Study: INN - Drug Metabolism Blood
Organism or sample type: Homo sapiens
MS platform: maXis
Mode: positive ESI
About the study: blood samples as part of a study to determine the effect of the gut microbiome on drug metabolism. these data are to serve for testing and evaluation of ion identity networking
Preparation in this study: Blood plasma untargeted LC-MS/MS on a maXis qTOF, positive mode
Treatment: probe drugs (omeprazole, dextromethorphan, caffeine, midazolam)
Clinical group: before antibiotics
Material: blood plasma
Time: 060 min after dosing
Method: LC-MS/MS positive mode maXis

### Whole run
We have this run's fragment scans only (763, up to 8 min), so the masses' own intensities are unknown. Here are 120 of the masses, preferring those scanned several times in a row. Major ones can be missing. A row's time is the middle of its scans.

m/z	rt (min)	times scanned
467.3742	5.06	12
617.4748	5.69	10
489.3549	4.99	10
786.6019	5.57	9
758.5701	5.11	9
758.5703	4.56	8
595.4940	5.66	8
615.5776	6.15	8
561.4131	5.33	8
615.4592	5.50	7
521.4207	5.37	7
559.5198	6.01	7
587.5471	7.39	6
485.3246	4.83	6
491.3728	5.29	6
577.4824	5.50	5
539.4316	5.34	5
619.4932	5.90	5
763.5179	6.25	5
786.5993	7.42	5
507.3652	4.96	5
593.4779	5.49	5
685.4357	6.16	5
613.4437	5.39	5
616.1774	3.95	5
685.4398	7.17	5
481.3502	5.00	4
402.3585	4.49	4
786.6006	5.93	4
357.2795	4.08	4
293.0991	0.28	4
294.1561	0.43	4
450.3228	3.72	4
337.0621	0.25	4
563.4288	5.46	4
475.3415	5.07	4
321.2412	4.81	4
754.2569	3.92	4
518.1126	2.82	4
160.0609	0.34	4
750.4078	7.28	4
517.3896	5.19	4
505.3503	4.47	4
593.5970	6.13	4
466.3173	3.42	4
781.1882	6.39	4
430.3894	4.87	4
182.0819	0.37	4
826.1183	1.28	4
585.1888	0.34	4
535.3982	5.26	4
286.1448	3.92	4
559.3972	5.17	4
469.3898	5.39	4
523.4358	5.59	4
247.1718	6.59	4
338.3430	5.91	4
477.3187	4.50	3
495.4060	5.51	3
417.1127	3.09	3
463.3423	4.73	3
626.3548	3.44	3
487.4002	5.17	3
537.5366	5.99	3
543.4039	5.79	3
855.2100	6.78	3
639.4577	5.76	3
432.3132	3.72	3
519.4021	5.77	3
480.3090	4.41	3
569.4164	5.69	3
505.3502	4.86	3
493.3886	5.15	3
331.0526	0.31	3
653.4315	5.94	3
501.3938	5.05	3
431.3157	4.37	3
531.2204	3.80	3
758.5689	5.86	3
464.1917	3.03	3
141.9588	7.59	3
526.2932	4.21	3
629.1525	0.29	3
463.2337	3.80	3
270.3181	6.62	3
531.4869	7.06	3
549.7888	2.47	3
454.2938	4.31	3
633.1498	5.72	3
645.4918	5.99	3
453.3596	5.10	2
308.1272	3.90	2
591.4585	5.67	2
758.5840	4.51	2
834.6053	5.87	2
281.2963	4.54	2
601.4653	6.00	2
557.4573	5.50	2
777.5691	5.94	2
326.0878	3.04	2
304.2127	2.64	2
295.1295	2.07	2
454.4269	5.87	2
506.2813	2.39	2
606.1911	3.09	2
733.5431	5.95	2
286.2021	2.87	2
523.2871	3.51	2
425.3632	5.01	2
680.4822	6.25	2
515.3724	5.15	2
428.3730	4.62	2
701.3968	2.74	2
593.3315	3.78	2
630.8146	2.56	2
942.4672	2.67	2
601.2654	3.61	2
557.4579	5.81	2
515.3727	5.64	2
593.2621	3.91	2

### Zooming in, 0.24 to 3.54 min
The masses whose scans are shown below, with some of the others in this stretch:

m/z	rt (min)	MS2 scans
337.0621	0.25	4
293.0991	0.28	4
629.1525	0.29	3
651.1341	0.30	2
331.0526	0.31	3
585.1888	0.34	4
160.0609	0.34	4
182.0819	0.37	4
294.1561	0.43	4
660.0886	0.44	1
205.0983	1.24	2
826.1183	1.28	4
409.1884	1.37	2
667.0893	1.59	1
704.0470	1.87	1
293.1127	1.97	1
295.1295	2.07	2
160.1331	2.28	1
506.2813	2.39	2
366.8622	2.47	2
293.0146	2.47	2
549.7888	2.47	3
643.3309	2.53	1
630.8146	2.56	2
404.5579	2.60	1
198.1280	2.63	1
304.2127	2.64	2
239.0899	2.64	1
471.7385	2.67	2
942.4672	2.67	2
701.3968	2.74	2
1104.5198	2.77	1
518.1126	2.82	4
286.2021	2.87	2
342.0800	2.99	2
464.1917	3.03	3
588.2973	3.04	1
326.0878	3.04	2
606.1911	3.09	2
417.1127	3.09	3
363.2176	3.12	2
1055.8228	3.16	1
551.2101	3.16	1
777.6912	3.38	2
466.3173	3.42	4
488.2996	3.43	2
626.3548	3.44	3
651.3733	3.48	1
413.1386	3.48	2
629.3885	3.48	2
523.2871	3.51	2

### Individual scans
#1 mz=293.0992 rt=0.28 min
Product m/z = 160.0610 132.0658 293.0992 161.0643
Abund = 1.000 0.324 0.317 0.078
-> Neutral formula C10H16N2O8 ([M+H]+); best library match EDTA, SMILES O=C(O)CN(CCN(CC(=O)O)CC(=O)O)CC(=O)O.
Assigned peaks:
- 132.0658 C5H10NO3+ (C5H7NO5 lost)
- 160.0610 C6H10NO4+ (C4H7NO4 lost)
- 293.0992 precursor

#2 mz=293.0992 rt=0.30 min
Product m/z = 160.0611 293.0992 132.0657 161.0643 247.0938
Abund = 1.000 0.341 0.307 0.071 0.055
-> EDTA, C10H16N2O8, [M+H]+, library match (level 2). SMILES O=C(O)CN(CCN(CC(=O)O)CC(=O)O)CC(=O)O Regioisomers cannot be ruled out by MS2. Belongs to Organic acids and derivatives > Carboxylic acids and derivatives.
Assigned peaks:
- 132.0657 C5H10NO3+ (C5H7NO5 lost)
- 160.0611 C6H10NO4+ (C4H7NO4 lost)
- 247.0938 C9H15N2O6+ (CH2O2 lost)
- 293.0992 precursor

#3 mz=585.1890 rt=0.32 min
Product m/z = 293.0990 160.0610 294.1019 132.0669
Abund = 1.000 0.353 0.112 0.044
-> Comes out with scan 1, and together they fit one molecule, C10H16N2O8, as [M+H]+ there and [2M+H]+ here. So this ion is probably C20H33N4O16+.
Assigned peaks:
- 132.0669 C5H10NO3+
- 160.0610 C6H10NO4+

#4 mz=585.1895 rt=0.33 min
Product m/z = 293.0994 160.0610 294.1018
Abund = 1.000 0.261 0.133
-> Comes out with scan 1, and together they fit one molecule, C10H16N2O8, as [M+H]+ there and [2M+H]+ here. So this ion is probably C20H33N4O16+.
Assigned peaks:
- 160.0610 C6H10NO4+

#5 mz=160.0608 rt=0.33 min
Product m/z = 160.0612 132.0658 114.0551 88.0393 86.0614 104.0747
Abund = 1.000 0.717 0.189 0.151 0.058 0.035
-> Ion formula C6H10NO4+; adduct and structure open. Possibly formed in the source. (p = 0.96).
Assigned peaks:
- 86.0614 C4H8NO+ (C2H2O3 lost)
- 88.0393 C3H6NO2+ (C3H4O2 lost)
- 114.0551 C5H8NO2+ (CH2O2 lost)
- 132.0658 C5H10NO3+ (CO lost)
- 160.0612 precursor

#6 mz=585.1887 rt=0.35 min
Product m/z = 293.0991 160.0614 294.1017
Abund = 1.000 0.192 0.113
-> Elutes with scan 1, and together they fit one molecule, C10H16N2O8, as [M+H]+ there and [2M+H]+ here. So this ion is probably C20H33N4O16+.
Assigned peaks:
- 160.0614 C6H10NO4+

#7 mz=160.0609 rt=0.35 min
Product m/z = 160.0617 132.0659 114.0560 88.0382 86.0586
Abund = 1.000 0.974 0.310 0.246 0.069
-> Ion formula C6H10NO4+; adduct and structure open. Possibly formed in the source. (p = 0.96).
Assigned peaks:
- 86.0586 C4H8NO+ (C2H2O3 lost)
- 88.0382 C3H6NO2+ (C3H4O2 lost)
- 114.0560 C5H8NO2+ (CH2O2 lost)
- 132.0659 C5H10NO3+ (CO lost)
- 160.0617 precursor

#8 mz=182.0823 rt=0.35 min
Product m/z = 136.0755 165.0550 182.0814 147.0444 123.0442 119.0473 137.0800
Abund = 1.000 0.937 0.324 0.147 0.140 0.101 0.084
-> Level 2: Tyrosine | C9H11NO3 | [M+H]+ | NC(Cc1ccc(O)cc1)C(=O)O No standard was run, so an isomer is possible.
Assigned peaks:
- 119.0473 C8H7O+ (CH5NO2 lost)
- 123.0442 C7H7O2+ (C2H5NO lost)
- 136.0755 C8H10NO+ (CH2O2 lost)
- 147.0444 C9H7O2+ (H2O + NH3 lost)
- 165.0550 C9H9O3+ (NH3 lost)
- 182.0814 precursor

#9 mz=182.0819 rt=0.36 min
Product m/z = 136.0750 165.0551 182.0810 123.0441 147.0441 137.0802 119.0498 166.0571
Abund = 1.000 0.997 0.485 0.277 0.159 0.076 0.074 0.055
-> Level 2: Tyrosine | C9H11NO3 | [M+H]+ | NC(Cc1ccc(O)cc1)C(=O)O.
Assigned peaks:
- 119.0498 C8H7O+ (CH5NO2 lost)
- 123.0441 C7H7O2+ (C2H5NO lost)
- 136.0750 C8H10NO+ (CH2O2 lost)
- 147.0441 C9H7O2+ (H2O + NH3 lost)
- 165.0551 C9H9O3+ (NH3 lost)
- 182.0810 precursor

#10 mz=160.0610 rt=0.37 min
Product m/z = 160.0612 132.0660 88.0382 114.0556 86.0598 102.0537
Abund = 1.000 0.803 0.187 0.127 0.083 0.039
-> Ion formula C6H10NO4+; adduct and structure open. Possibly formed in the source. (p = 0.96).
Assigned peaks:
- 86.0598 C4H8NO+ (C2H2O3 lost)
- 88.0382 C3H6NO2+ (C3H4O2 lost)
- 102.0537 C4H8NO2+ (C2H2O2 lost)
- 114.0556 C5H8NO2+ (CH2O2 lost)
- 132.0660 C5H10NO3+ (CO lost)
- 160.0612 precursor

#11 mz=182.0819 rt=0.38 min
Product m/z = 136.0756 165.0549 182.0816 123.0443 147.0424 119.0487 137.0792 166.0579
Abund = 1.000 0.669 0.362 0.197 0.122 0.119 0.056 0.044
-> [M+H]+, C9H11NO3, NC(Cc1ccc(O)cc1)C(=O)O, Tyrosine [level 2].
Assigned peaks:
- 119.0487 C8H7O+ (CH5NO2 lost)
- 123.0443 C7H7O2+ (C2H5NO lost)
- 136.0756 C8H10NO+ (CH2O2 lost)
- 147.0424 C9H7O2+ (H2O + NH3 lost)
- 165.0549 C9H9O3+ (NH3 lost)
- 182.0816 precursor

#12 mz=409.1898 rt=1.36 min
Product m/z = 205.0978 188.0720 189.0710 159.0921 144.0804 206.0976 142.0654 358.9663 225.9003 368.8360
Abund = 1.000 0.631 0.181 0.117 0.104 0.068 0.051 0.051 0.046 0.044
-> Ion formula C22H25N4O4+; adduct and structure open. (p = 0.99). Likely class: Indoles and derivatives.
Assigned peaks:
- 142.0654 C10H8N+
- 144.0804 C10H10N+
- 159.0921 C10H11N2+
- 188.0720 C11H10NO2+
- 189.0710 C15H9+
- 205.0978 C11H13N2O2+
- 206.0976 C15H12N+

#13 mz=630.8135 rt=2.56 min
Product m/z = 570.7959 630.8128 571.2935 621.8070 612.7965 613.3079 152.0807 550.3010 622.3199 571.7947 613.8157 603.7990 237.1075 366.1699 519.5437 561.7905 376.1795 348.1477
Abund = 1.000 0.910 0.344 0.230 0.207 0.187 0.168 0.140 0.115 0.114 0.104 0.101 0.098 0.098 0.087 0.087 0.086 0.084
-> Precursor loses HCN to 603.7990, C2H4O2 to 570.7959. Formula: undetermined. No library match.

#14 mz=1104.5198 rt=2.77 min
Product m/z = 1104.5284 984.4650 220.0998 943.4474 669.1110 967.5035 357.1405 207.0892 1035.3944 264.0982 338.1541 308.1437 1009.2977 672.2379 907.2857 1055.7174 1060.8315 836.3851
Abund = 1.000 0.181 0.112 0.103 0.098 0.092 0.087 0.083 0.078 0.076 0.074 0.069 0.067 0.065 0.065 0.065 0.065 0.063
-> Formula: undetermined. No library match.

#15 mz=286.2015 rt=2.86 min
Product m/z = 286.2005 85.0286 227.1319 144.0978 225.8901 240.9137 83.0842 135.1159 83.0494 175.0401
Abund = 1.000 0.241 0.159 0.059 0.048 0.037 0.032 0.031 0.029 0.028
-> Ion formula C15H28NO4+; adduct and structure open. (p = 0.99). Likely class: Fatty Acyls.
Assigned peaks:
- 83.0494 C5H7O+
- 83.0842 C6H11+
- 85.0286 C4H5O2+
- 135.1159 C10H15+ (C5H13NO4 lost)
- 286.2005 precursor

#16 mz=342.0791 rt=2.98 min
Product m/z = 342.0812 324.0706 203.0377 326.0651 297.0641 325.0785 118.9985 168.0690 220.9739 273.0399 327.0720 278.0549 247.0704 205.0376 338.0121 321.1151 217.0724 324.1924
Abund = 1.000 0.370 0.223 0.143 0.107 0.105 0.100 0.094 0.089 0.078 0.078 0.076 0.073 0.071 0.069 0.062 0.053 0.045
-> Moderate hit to alpha-Hydroxymidazolam, OCc1ncc2n1-c1ccc(Cl)cc1C(c1ccccc1F)=NC2; C18H13ClFN3O as [M+H]+. The formula is firmer than the structure.
Assigned peaks:
- 324.0706 C18H12ClFN3+ (H2O lost)
- 342.0812 precursor

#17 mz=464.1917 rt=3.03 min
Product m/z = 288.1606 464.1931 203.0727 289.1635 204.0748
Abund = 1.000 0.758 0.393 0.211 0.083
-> Likely formula C23H29NO9 ([M+H]+, ion C23H30NO9+). (p = 0.94). Likely class: Organooxygen compounds.
Assigned peaks:
- 288.1606 C17H22NO3+ (C6H8O6 lost)
- 464.1931 precursor
Ranked candidates for C23H29NO9 [M+H]+:
- COc1cc(C=CC=CC(=O)N2CCCCC2)ccc1OC1OC(C(=O)O)C(O)C(O)C1O (in silico) (21%)
- COc1ccc(C=CC=CC(=O)N2CCCCC2)cc1OC1OC(C(=O)O)C(O)C(O)C1O (in silico) (3%)
- something else (76%)

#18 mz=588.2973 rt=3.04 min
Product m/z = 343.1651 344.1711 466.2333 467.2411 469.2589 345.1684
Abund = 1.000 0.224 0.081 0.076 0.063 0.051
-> Likely formula C33H38N4O6 ([M+H]+, ion C33H39N4O6+). The selected precursor is its M+1 isotope peak. (p = 0.76)

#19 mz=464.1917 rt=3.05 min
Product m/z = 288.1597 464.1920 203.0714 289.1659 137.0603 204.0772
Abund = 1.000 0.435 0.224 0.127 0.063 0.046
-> Likely formula C23H29NO9 ([M+H]+, ion C23H30NO9+). (p = 0.93). Likely class: Organooxygen compounds.
Assigned peaks:
- 137.0603 C8H9O2+
- 203.0714 C12H11O3+
- 288.1597 C17H22NO3+ (C6H8O6 lost)
- 464.1920 precursor
Ranked candidates for C23H29NO9 [M+H]+:
- COc1cc(C=CC=CC(=O)N2CCCCC2)ccc1OC1OC(C(=O)O)C(O)C(O)C1O (in silico) (20%)
- something else (80%)

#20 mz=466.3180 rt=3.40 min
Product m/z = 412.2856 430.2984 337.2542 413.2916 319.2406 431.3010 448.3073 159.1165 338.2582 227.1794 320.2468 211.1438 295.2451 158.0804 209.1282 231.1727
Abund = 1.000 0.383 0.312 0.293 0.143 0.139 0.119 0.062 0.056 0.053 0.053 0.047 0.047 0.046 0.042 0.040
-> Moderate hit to glycocholic acid, CC(CCC(=O)NCC(=O)O)C1CCC2C3C(O)CC4CC(O)CCC4(C)C3CC(O)C12C; C26H43NO6 as [M+H]+. The formula is firmer than the structure. Compound class: Lipids and lipid-like molecules > Steroids and steroid derivatives.
Assigned peaks:
- 158.0804 C7H12NO3+
- 159.1165 C12H15+
- 227.1794 C17H23+
- 319.2406 C24H31+
- 337.2542 C24H33O+
- 412.2856 C26H38NO3+ (3 H2O lost)
- 430.2984 C26H40NO4+ (2 H2O lost)
- 448.3073 C26H42NO5+ (H2O lost)

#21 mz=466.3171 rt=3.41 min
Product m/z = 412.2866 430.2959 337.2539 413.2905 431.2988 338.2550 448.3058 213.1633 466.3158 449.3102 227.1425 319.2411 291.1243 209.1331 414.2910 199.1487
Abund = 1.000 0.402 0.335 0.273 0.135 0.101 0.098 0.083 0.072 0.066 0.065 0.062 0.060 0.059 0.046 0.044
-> [M+H]+, C26H43NO6, CC(CCC(=O)NCC(=O)O)C1CCC2C3C(O)CC4CC(O)CCC4(C)C3CC(O)C12C, glycocholic acid [level 2].
Assigned peaks:
- 199.1487 C15H19+
- 209.1331 C16H17+
- 213.1633 C16H21+
- 227.1425 C16H19O+
- 319.2411 C24H31+
- 337.2539 C24H33O+
- 412.2866 C26H38NO3+ (3 H2O lost)
- 430.2959 C26H40NO4+ (2 H2O lost)
- 448.3058 C26H42NO5+ (H2O lost)
- 466.3158 precursor

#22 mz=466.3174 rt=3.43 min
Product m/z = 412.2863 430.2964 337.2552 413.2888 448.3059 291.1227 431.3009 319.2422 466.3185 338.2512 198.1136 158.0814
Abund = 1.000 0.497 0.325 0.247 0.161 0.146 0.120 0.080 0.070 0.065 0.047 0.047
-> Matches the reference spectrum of glycocholic acid. Formula C26H43NO6, ion [M+H]+, structure CC(CCC(=O)NCC(=O)O)C1CCC2C3C(O)CC4CC(O)CCC4(C)C3CC(O)C12C. Class: Lipids and lipid-like molecules > Steroids and steroid derivatives.
Assigned peaks:
- 158.0814 C7H12NO3+
- 198.1136 C10H16NO3+
- 319.2422 C24H31+
- 412.2863 C26H38NO3+ (3 H2O lost)
- 430.2964 C26H40NO4+ (2 H2O lost)
- 448.3059 C26H42NO5+ (H2O lost)
- 466.3185 precursor

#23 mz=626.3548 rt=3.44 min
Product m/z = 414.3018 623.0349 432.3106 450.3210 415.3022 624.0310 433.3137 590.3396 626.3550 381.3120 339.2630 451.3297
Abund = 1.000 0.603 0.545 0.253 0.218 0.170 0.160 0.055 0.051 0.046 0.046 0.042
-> Likely formula C32H51NO11 ([M+H]+, ion C32H52NO11+). (p = 0.92). Likely class: Steroids and steroid derivatives.
Assigned peaks:
- 381.3120 C27H41O+
- 414.3018 C26H40NO3+
- 432.3106 C26H42NO4+ (C6H10O7 lost)
- 450.3210 C26H44NO5+ (C6H8O6 lost)
- 451.3297 C23H47O8+ (C9H5NO3 lost)
- 626.3550 precursor
Ranked candidates for C32H51NO11 [M+H]+:
- Glycochenodeoxycholic acid 3-glucuronide, CC(CCC(=O)NCC(=O)O)C1CCC2C3C(O)CC4CC(OC5OC(C(=O)O)C(O)C(O)C5O)CCC4(C)C3CCC12C (23%)
- CC(CCC(=O)NCC(=O)O)C1CCC2C3CCC4CC(OC5OC(C(=O)O)C(O)C(O)C5O)CCC4(C)C3CC(O)C12C (in silico) (8%)
- something else (69%)

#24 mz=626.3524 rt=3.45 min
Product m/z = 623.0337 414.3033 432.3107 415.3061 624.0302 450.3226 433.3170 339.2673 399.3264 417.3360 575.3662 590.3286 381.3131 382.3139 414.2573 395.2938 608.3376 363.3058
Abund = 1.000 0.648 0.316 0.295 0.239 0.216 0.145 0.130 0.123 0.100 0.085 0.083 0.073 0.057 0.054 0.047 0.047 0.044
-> Best ion formula, uncertain: C32H52NO11+. (p = 0.65).
Assigned peaks:
- 339.2673 C24H35O+
- 363.3058 C27H39+
- 381.3131 C27H41O+
- 382.3139 C26H40NO+
- 395.2938 C27H39O2+
- 399.3264 C27H43O2+
- 414.3033 C26H40NO3+
- 417.3360 C27H45O3+
- 432.3107 C26H42NO4+ (C6H10O7 lost)
- 450.3226 C26H44NO5+ (C6H8O6 lost)
- 590.3286 C32H48NO9+ (2 H2O lost)
- 608.3376 C32H50NO10+ (H2O lost)
Ranked candidates for C32H51NO11 [M+H]+:
- Glycochenodeoxycholic acid 3-glucuronide, CC(CCC(=O)NCC(=O)O)C1CCC2C3C(O)CC4CC(OC5OC(C(=O)O)C(O)C(O)C5O)CCC4(C)C3CCC12C (38%)
- something else (62%)

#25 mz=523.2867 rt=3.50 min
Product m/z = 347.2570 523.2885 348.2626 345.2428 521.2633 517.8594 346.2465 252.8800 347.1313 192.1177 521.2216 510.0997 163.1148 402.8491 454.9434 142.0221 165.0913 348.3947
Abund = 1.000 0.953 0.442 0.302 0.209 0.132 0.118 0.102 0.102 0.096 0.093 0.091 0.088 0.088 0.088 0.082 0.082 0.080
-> Best ion formula, uncertain: C26H44NaO9+. A better scan would help confirm this. (p = 0.79).
Assigned peaks:
- 165.0913 C10H13O2+
- 523.2885 precursor

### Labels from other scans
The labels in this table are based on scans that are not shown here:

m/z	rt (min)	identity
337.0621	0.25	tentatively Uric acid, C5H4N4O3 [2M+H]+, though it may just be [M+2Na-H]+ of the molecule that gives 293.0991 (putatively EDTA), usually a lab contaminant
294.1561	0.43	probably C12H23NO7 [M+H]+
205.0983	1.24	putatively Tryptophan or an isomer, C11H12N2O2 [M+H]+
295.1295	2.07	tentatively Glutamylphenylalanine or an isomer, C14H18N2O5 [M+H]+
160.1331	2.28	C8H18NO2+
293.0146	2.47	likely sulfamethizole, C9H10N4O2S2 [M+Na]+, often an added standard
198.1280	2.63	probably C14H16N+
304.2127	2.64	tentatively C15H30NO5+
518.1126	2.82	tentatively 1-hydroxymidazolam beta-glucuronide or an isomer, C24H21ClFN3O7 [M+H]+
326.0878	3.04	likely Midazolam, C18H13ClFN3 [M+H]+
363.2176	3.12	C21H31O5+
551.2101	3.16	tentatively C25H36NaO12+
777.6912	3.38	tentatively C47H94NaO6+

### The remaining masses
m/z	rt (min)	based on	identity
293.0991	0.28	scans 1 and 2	putatively EDTA, C10H16N2O8 [M+H]+, usually a lab contaminant
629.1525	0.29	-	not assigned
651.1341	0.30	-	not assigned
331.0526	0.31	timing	probably [M+K]+ of the molecule that gives 293.0991 (putatively EDTA), usually a lab contaminant
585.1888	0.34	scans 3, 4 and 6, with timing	probably [2M+H]+ of the molecule that gives 293.0991 (putatively EDTA), usually a lab contaminant
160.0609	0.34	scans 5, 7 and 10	C6H10NO4+
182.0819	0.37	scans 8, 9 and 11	putatively Tyrosine, C9H11NO3 [M+H]+
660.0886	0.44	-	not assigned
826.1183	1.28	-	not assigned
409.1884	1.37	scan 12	C22H25N4O4+
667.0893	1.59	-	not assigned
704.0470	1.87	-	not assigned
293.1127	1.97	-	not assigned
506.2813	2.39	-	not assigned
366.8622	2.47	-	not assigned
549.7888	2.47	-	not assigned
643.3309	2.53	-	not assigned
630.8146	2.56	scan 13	not assigned
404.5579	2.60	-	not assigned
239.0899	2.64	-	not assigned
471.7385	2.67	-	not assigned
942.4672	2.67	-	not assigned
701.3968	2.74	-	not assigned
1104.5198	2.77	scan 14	not assigned
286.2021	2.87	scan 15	C15H28NO4+
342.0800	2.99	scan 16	tentatively alpha-Hydroxymidazolam or an isomer, C18H13ClFN3O [M+H]+
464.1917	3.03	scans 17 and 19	probably C23H29NO9 [M+H]+
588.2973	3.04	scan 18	perhaps an isotope peak of C33H39N4O6+
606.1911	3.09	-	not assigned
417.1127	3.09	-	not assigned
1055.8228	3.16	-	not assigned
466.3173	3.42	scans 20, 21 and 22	putatively glycocholic acid, C26H43NO6 [M+H]+
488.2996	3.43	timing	probably [M+Na]+ of the molecule that gives 466.3173 (putatively glycocholic acid)
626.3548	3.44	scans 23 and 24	probably C32H51NO11 [M+H]+
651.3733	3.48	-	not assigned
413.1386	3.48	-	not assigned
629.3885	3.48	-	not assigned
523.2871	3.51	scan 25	tentatively C26H44NaO9+

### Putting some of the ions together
- At 0.28 min, 3 masses probably come from one molecule, putatively EDTA (C10H16N2O8), usually a lab contaminant: 293.0991 [M+H]+, 331.0526 [M+K]+ and 585.1888 [2M+H]+.
- At 3.42 min, 2 masses probably come from one molecule, putatively glycocholic acid (C26H43NO6): 466.3173 [M+H]+ and 488.2996 [M+Na]+.